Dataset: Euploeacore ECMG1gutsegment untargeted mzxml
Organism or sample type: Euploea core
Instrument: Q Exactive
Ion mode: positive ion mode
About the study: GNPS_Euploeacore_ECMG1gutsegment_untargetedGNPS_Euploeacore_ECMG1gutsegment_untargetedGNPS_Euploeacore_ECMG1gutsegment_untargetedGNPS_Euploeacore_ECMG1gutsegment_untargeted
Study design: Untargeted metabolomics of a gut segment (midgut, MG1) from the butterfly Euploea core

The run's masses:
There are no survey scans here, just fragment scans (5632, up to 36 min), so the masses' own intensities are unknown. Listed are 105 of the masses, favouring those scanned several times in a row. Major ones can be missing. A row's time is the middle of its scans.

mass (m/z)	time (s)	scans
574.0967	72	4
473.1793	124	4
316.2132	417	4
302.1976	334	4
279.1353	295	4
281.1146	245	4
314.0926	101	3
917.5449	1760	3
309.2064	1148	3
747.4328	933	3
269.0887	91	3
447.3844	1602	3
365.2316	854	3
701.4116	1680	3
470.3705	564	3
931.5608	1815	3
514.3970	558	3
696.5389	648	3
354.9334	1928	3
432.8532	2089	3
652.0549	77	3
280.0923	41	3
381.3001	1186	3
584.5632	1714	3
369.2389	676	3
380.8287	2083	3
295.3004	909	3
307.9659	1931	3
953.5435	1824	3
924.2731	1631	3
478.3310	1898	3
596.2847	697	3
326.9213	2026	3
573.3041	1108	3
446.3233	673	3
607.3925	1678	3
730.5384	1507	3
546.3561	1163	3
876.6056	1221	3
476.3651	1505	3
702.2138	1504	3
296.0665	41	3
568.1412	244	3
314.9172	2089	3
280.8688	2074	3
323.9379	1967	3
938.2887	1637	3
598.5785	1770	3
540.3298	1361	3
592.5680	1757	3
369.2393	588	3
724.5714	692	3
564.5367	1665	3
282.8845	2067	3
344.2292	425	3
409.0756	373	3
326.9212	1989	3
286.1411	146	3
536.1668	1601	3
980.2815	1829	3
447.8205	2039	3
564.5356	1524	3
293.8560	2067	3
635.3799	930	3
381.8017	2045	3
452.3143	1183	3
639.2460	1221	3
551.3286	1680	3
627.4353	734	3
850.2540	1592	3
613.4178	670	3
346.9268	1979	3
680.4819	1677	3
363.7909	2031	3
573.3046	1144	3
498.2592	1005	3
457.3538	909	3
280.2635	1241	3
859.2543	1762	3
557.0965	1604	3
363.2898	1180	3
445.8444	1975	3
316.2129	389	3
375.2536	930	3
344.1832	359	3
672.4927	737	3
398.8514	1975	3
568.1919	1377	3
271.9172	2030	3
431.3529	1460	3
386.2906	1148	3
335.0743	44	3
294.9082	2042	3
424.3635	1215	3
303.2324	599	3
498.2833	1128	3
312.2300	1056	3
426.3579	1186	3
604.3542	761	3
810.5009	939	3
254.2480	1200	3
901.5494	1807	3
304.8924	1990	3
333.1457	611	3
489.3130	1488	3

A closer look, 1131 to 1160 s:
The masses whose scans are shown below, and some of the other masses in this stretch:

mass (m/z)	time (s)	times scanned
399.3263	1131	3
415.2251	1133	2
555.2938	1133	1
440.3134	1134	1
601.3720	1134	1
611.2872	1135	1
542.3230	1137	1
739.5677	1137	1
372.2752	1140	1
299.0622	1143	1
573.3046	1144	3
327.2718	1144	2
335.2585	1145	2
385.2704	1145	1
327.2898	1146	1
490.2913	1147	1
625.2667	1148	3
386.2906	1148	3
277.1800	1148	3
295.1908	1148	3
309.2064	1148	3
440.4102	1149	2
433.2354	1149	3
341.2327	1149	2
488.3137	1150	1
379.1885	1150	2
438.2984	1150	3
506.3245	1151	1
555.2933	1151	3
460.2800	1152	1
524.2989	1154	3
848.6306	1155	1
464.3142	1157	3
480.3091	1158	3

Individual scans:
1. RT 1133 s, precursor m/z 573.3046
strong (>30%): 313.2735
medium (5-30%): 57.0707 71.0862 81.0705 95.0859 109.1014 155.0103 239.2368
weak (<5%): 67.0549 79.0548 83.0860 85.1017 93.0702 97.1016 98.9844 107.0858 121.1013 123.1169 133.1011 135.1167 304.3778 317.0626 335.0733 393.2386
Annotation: Probably LPI 16:0, C25H49O12P, as [M+H]+. Confidence 0.76.
Annotated peaks:
- 57.0707 C4H9+
- 71.0862 C5H11+
- 81.0705 C6H9+
- 85.1017 C6H13+
- 95.0859 C7H11+
- 109.1014 C8H13+
- 121.1013 C9H13+
- 155.0103 C3H8O5P+
- 239.2368 C16H31O+
- 313.2735 C19H37O3+

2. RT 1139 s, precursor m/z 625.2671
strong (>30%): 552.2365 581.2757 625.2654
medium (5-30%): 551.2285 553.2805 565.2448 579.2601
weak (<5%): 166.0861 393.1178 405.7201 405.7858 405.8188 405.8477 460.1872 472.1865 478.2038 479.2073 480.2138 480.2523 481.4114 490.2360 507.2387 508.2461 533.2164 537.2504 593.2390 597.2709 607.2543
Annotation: Ion C35H37N4O7+, likely [M+H]+ of C35H36N4O7; structure open. Confidence 0.97. Likely class: Tetrapyrroles and derivatives.
Annotated peaks:
- 472.1865 C27H26N3O5+
- 551.2285 C32H31N4O5+ (C3H6O2 lost)
- 552.2365 C34H34NO6+ (CH3N3O lost)
- 553.2805 C33H37N4O4+ (C2O3 lost)
- 565.2448 C33H33N4O5+ (C2H4O2 lost)
- 579.2601 C34H35N4O5+ (CH2O2 lost)
- 581.2757 C34H37N4O5+ (CO2 lost)
- 597.2709 C34H37N4O6+ (CO lost)
- 607.2543 C35H35N4O6+ (H2O lost)
- 625.2654 C35H37N4O7+ precursor

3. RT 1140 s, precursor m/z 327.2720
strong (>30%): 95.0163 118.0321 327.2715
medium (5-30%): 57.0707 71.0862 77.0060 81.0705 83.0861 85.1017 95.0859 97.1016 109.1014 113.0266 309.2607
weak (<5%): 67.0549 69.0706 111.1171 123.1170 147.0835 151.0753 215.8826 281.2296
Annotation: Fragments with one fitting formula: 109.1014 C8H13+, 97.1016 C7H13+, 95.0859 C7H11+, 85.1017 C6H13+, 83.0861 C6H11+, 81.0705 C6H9+, 71.0862 C5H11+, 57.0707 C4H9+. No formula scored well. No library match.

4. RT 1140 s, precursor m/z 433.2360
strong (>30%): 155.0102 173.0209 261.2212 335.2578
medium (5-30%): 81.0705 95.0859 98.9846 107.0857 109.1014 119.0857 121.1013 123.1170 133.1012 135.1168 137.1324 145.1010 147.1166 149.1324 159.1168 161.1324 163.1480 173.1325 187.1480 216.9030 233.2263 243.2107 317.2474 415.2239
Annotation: Ion formula C21H38O7P+; adduct and structure open. Confidence 0.93. Likely class: Glycerophospholipids. This scan alone may not settle the call.
Annotated peaks:
- 81.0705 C6H9+
- 95.0859 C7H11+
- 98.9846 H4O4P+
- 107.0857 C8H11+
- 109.1014 C8H13+
- 119.0857 C9H11+
- 121.1013 C9H13+
- 123.1170 C9H15+
- 133.1012 C10H13+
- 135.1168 C10H15+
- 137.1324 C10H17+
- 145.1010 C11H13+
- 147.1166 C11H15+
- 149.1324 C11H17+
- 155.0102 C3H8O5P+
- 159.1168 C12H15+
- 161.1324 C12H17+
- 163.1480 C12H19+
- 173.0209 C3H10O6P+
- 173.1325 C13H17+
- 187.1480 C14H19+
- 233.2263 C17H29+
- 243.2107 C18H27+
- 261.2212 C18H29O+
- 335.2578 C21H35O3+ (H3PO4 lost)
- 415.2239 C21H36O6P+ (H2O lost)

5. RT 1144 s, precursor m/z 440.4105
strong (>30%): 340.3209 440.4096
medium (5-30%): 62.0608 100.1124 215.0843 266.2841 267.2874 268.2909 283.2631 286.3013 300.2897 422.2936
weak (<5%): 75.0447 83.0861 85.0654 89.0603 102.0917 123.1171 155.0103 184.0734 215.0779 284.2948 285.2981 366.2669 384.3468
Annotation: Best ion formula, uncertain: C27H54NO3+. Confidence 0.86.
Annotated peaks:
- 62.0608 C2H8NO+
- 100.1124 C6H14N+
- 266.2841 C18H36N+
- 283.2631 C18H35O2+
- 284.2948 C18H38NO+
- 300.2897 C18H38NO2+
- 340.3209 C21H42NO2+
- 440.4096 C27H54NO3+ precursor

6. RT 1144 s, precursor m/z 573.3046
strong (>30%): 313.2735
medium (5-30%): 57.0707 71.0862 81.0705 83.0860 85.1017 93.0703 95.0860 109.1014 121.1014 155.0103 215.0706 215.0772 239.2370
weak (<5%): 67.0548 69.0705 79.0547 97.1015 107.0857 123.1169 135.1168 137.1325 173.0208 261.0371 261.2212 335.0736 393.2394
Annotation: Probably LPI 16:0, C25H49O12P, as [M+H]+. Confidence 0.75.
Annotated peaks:
- 57.0707 C4H9+
- 69.0705 C5H9+
- 71.0862 C5H11+
- 81.0705 C6H9+
- 83.0860 C6H11+
- 85.1017 C6H13+
- 93.0703 C7H9+
- 95.0860 C7H11+
- 109.1014 C8H13+
- 121.1014 C9H13+
- 155.0103 C3H8O5P+
- 215.0706 C13H11O3+
- 215.0772 C6H15O8+
- 239.2370 C16H31O+
- 313.2735 C19H37O3+

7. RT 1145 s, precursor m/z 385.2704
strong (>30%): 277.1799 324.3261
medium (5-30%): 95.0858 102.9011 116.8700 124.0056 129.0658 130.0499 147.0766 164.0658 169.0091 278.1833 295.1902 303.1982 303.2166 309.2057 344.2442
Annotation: Fragments with one fitting formula: 147.0766 C5H11N2O3+, 130.0499 C5H8NO3+, 129.0658 C5H9N2O2+, 95.0858 C7H11+. No formula scored well. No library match.

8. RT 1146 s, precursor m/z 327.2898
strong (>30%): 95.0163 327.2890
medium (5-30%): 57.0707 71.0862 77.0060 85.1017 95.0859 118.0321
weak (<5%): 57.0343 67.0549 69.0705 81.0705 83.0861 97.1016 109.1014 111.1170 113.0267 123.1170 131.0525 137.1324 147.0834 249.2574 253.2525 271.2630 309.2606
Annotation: Best ion formula, uncertain: C20H39O3+. May be an in-source fragment.

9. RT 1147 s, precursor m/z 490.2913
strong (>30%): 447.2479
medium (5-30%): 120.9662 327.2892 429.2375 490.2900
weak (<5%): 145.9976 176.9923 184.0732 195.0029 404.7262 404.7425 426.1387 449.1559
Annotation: A weak lead: LPE 17:0, C22H46NO7P, [M+Na]+. Confidence 0.94.
Annotated peaks:
- 327.2892 C20H39O3+
- 429.2375 C20H39NaO6P+ (C2H7NO lost)
- 447.2479 C20H41NaO7P+ (C2H5N lost)
- 490.2900 C22H46NNaO7P+ precursor

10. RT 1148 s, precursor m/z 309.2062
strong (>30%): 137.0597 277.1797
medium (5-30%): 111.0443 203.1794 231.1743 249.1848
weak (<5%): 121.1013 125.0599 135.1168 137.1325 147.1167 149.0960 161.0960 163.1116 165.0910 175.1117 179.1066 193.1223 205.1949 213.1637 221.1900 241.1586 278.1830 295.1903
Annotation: Ion C18H29O4+, likely [M+H]+ of C18H28O4; structure open. Confidence 0.79.
Annotated peaks:
- 111.0443 C6H7O2+
- 135.1168 C10H15+
- 137.0597 C8H9O2+
- 203.1794 C15H23+
- 231.1743 C16H23O+ (C2H6O3 lost)
- 249.1848 C16H25O2+ (C2H4O2 lost)
- 277.1797 C17H25O3+ (CH4O lost)
- 295.1903 C17H27O4+ (CH2 lost)

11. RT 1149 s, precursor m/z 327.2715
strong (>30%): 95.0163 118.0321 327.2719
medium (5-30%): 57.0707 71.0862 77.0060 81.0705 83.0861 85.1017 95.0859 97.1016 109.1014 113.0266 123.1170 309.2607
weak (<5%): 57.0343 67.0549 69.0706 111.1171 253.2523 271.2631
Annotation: Fragments with one fitting formula: 123.1170 C9H15+, 109.1014 C8H13+, 97.1016 C7H13+, 95.0859 C7H11+, 85.1017 C6H13+, 83.0861 C6H11+, 81.0705 C6H9+, 71.0862 C5H11+, 57.0707 C4H9+. No formula scored well. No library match.

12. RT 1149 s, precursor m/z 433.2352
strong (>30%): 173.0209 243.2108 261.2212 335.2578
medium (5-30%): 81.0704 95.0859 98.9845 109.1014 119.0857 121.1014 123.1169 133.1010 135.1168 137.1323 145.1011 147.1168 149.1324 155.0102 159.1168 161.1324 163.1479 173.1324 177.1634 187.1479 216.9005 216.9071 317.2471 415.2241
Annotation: Ion C21H38O7P+, likely [M+H]+ of C21H37O7P; structure open. Confidence 0.77. Likely class: Glycerophospholipids. This scan alone may not settle the call.
Annotated peaks:
- 81.0704 C6H9+
- 95.0859 C7H11+
- 98.9845 H4O4P+
- 109.1014 C8H13+
- 119.0857 C9H11+
- 121.1014 C9H13+
- 123.1169 C9H15+
- 133.1010 C10H13+
- 135.1168 C10H15+
- 137.1323 C10H17+
- 145.1011 C11H13+
- 147.1168 C11H15+
- 149.1324 C11H17+
- 155.0102 C3H8O5P+
- 159.1168 C12H15+
- 161.1324 C12H17+
- 163.1479 C12H19+
- 173.0209 C3H10O6P+
- 173.1324 C13H17+
- 177.1634 C13H21+
- 187.1479 C14H19+
- 243.2108 C18H27+
- 261.2212 C18H29O+
- 335.2578 C21H35O3+ (H3PO4 lost)
- 415.2241 C21H36O6P+ (H2O lost)

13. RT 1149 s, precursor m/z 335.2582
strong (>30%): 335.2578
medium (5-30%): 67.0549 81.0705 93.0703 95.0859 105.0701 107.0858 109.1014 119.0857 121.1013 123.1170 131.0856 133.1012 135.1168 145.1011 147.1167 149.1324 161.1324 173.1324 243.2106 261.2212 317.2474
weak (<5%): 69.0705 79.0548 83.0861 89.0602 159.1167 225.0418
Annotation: Ion formula C21H35O3+; adduct and structure open. Confidence 1.00.
Annotated peaks:
- 67.0549 C5H7+
- 69.0705 C5H9+
- 79.0548 C6H7+
- 81.0705 C6H9+
- 83.0861 C6H11+
- 93.0703 C7H9+
- 95.0859 C7H11+
- 105.0701 C8H9+
- 107.0858 C8H11+
- 109.1014 C8H13+
- 119.0857 C9H11+
- 121.1013 C9H13+
- 123.1170 C9H15+
- 131.0856 C10H11+
- 133.1012 C10H13+
- 135.1168 C10H15+
- 145.1011 C11H13+
- 147.1167 C11H15+
- 149.1324 C11H17+
- 159.1167 C12H15+
- 161.1324 C12H17+
- 173.1324 C13H17+
- 243.2106 C18H27+ (C3H8O3 lost)
- 261.2212 C18H29O+ (C3H6O2 lost)
- 317.2474 C21H33O2+ (H2O lost)
- 335.2578 C21H35O3+ precursor

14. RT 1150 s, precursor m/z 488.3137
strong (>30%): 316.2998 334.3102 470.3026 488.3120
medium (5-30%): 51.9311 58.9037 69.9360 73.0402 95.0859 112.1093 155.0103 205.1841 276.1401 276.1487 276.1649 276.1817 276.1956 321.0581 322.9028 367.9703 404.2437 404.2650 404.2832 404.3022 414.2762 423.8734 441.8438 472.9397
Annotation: Ion formula C25H47NO6P+; adduct and structure open. Another ion of the same compound would help confirm this. Confidence 0.91.
Annotated peaks:
- 95.0859 C7H11+
- 155.0103 C3H8O5P+
- 276.1956 C17H26NO2+
- 316.2998 C22H38N+
- 334.3102 C22H40NO+
- 414.2762 C22H41NO4P+ (C3H6O2 lost)
- 470.3026 C25H45NO5P+ (H2O lost)
- 488.3120 C25H47NO6P+ precursor

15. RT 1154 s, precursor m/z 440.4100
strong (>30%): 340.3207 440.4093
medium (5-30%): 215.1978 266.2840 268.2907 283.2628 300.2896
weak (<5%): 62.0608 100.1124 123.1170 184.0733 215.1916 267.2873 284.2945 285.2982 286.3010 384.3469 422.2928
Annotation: Best ion formula, uncertain: C27H54NO3+. Confidence 0.72.
Ranked candidates for C27H53NO3 [M+H]+:
- 0.15 CCCCCCCCCCCCCCCC(=O)OCCN1C(C)(C)CC(O)CC1(C)C (in silico)
- 0.85 not listed
Annotated peaks:
- 62.0608 C2H8NO+
- 100.1124 C6H14N+
- 266.2840 C18H36N+
- 283.2628 C18H35O2+
- 300.2896 C18H38NO2+
- 340.3207 C21H42NO2+
- 440.4093 C27H54NO3+ precursor

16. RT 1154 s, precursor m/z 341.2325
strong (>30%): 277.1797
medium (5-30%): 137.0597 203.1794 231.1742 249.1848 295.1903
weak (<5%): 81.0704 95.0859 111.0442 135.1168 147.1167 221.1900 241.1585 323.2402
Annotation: Ion C19H33O5+, likely [M+H]+ of C19H32O5; structure open. Confidence 0.96.
Ranked candidates for C19H32O5 [M+H]+:
- 0.26 COC(=O)CCCCCCCCCCC1(OC)OC(=O)C(C)=C1C
- 0.03 CCOC(=O)CCCCCCCCCCC1(O)OC(=O)C(C)=C1C (in silico)
- 0.71 not listed
Annotated peaks:
- 111.0442 C6H7O2+
- 137.0597 C8H9O2+
- 203.1794 C15H23+
- 231.1742 C16H23O+
- 249.1848 C16H25O2+ (C3H8O3 lost)
- 277.1797 C17H25O3+
- 295.1903 C17H27O4+ (C2H6O lost)

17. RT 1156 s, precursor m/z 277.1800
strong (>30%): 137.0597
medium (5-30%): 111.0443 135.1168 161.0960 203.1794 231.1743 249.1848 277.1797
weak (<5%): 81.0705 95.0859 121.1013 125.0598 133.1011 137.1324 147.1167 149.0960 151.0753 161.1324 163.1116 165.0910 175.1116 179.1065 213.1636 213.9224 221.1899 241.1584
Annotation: Ion formula C17H25O3+; adduct and structure open. Confidence 1.00.
Annotated peaks:
- 111.0443 C6H7O2+
- 135.1168 C10H15+
- 137.0597 C8H9O2+
- 147.1167 C11H15+
- 161.0960 C11H13O+
- 175.1116 C12H15O+
- 203.1794 C15H23+ (C2H2O3 lost)
- 231.1743 C16H23O+ (CH2O2 lost)
- 249.1848 C16H25O2+ (CO lost)
- 277.1797 C17H25O3+ precursor

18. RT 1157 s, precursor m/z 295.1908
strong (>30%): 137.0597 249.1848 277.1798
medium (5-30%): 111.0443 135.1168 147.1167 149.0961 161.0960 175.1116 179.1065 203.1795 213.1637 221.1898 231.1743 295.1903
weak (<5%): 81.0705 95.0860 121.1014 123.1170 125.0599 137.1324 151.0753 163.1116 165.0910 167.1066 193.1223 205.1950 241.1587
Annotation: Ion formula C17H27O4+; adduct and structure open. Confidence 0.99.
Annotated peaks:
- 111.0443 C6H7O2+
- 125.0599 C7H9O2+
- 135.1168 C10H15+
- 137.0597 C8H9O2+
- 137.1324 C10H17+
- 147.1167 C11H15+
- 149.0961 C10H13O+
- 161.0960 C11H13O+
- 163.1116 C11H15O+
- 165.0910 C10H13O2+
- 175.1116 C12H15O+
- 179.1065 C11H15O2+
- 203.1795 C15H23+ (C2H4O4 lost)
- 213.1637 C16H21+
- 221.1898 C15H25O+ (C2H2O3 lost)
- 231.1743 C16H23O+ (CH2O2 + H2O lost)
- 241.1587 C17H21O+ (3 H2O lost)
- 249.1848 C16H25O2+ (CH2O2 lost)
- 277.1798 C17H25O3+ (H2O lost)
- 295.1903 C17H27O4+ precursor

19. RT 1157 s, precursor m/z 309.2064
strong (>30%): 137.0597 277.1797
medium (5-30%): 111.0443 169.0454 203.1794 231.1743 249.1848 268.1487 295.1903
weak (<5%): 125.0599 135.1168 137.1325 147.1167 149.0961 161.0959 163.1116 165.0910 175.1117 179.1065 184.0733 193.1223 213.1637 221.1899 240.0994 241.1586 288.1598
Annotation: Ion C18H29O4+, likely [M+H]+ of C18H28O4; structure open. Confidence 0.79.
Annotated peaks:
- 111.0443 C6H7O2+
- 137.0597 C8H9O2+
- 179.1065 C11H15O2+
- 203.1794 C15H23+
- 213.1637 C16H21+
- 221.1899 C15H25O+ (C3H4O3 lost)
- 231.1743 C16H23O+ (C2H6O3 lost)
- 249.1848 C16H25O2+ (C2H4O2 lost)
- 277.1797 C17H25O3+ (CH4O lost)
- 295.1903 C17H27O4+ (CH2 lost)

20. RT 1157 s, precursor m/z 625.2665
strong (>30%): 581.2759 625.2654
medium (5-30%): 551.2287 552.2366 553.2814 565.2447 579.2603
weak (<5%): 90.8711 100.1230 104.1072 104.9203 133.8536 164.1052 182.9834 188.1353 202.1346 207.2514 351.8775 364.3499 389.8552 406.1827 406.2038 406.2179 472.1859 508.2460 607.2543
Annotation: Ion C35H37N4O7+, likely [M+H]+ of C35H36N4O7; structure open. Confidence 0.95. Likely class: Tetrapyrroles and derivatives.
Annotated peaks:
- 104.1072 C5H14NO+
- 202.1346 C12H16N3+
- 406.1827 C28H24NO2+
- 406.2179 C29H28NO+
- 472.1859 C27H26N3O5+
- 551.2287 C32H31N4O5+ (C3H6O2 lost)
- 552.2366 C34H34NO6+ (CH3N3O lost)
- 553.2814 C33H37N4O4+ (C2O3 lost)
- 565.2447 C33H33N4O5+ (C2H4O2 lost)
- 579.2603 C34H35N4O5+ (CH2O2 lost)
- 581.2759 C34H37N4O5+ (CO2 lost)
- 607.2543 C35H35N4O6+ (H2O lost)
- 625.2654 C35H37N4O7+ precursor

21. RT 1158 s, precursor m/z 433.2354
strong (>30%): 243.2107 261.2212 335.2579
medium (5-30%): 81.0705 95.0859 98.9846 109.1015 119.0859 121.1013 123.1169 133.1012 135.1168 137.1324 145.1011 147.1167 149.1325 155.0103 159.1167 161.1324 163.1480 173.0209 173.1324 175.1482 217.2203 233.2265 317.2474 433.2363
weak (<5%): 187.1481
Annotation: Ion C21H38O7P+, likely [M+H]+ of C21H37O7P; structure open. Confidence 0.88. Likely class: Glycerophospholipids.
Annotated peaks:
- 81.0705 C6H9+
- 95.0859 C7H11+
- 98.9846 H4O4P+
- 109.1015 C8H13+
- 119.0859 C9H11+
- 121.1013 C9H13+
- 123.1169 C9H15+
- 133.1012 C10H13+
- 135.1168 C10H15+
- 137.1324 C10H17+
- 145.1011 C11H13+
- 147.1167 C11H15+
- 149.1325 C11H17+
- 155.0103 C3H8O5P+
- 159.1167 C12H15+
- 161.1324 C12H17+
- 163.1480 C12H19+
- 173.0209 C3H10O6P+
- 173.1324 C13H17+
- 175.1482 C13H19+
- 187.1481 C14H19+
- 233.2265 C17H29+
- 243.2107 C18H27+
- 261.2212 C18H29O+
- 335.2579 C21H35O3+ (H3PO4 lost)
- 433.2363 C21H38O7P+ precursor

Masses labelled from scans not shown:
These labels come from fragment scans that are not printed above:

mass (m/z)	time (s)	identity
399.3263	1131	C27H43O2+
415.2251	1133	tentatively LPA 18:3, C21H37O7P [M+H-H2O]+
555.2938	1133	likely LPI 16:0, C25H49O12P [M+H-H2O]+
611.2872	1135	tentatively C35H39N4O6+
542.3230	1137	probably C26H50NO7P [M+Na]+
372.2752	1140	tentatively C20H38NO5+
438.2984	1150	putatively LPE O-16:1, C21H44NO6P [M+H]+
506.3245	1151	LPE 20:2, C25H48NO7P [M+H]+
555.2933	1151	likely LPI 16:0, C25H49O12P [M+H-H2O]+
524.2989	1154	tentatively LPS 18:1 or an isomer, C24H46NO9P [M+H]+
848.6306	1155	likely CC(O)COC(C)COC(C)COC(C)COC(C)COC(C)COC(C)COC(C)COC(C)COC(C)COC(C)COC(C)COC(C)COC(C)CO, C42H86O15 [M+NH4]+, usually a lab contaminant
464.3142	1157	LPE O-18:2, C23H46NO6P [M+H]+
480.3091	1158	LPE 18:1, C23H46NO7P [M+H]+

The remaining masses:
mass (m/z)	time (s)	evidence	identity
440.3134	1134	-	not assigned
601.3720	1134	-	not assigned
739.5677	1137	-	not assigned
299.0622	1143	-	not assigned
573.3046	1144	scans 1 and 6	likely LPI 16:0, C25H49O12P [M+H]+
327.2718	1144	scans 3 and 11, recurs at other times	not assigned (perhaps background, or a peak's tail)
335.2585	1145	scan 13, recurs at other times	C21H35O3+ (perhaps background, or a peak's tail)
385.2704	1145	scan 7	not assigned
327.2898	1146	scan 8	tentatively C20H39O3+
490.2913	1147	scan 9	tentatively LPE 17:0, C22H46NO7P [M+Na]+
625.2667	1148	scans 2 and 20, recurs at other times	probably C35H36N4O7 [M+H]+ (perhaps background, or a peak's tail)
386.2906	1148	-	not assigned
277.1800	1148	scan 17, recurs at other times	C17H25O3+ (perhaps background, or a peak's tail)
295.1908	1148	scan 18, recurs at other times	C17H27O4+ (perhaps background, or a peak's tail)
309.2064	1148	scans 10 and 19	probably C18H28O4 [M+H]+
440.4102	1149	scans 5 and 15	tentatively C27H54NO3+
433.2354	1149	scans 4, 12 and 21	probably C21H37O7P [M+H]+
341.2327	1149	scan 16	probably C19H32O5 [M+H]+
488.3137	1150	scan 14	probably C25H47NO6P+
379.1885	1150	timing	probably [M+K]+ of the molecule that gives 341.2327 (C19H32O5)
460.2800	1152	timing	probably [M+Na]+ of the molecule that gives 438.2984 (putatively LPE O-16:1)

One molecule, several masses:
- At 1149 s, 2 masses probably come from one molecule, C19H32O5: 341.2327 [M+H]+ and 379.1885 [M+K]+.
- At 1150 s, 2 masses probably come from one molecule, putatively LPE O-16:1 (C21H44NO6P): 438.2984 [M+H]+ and 460.2800 [M+Na]+.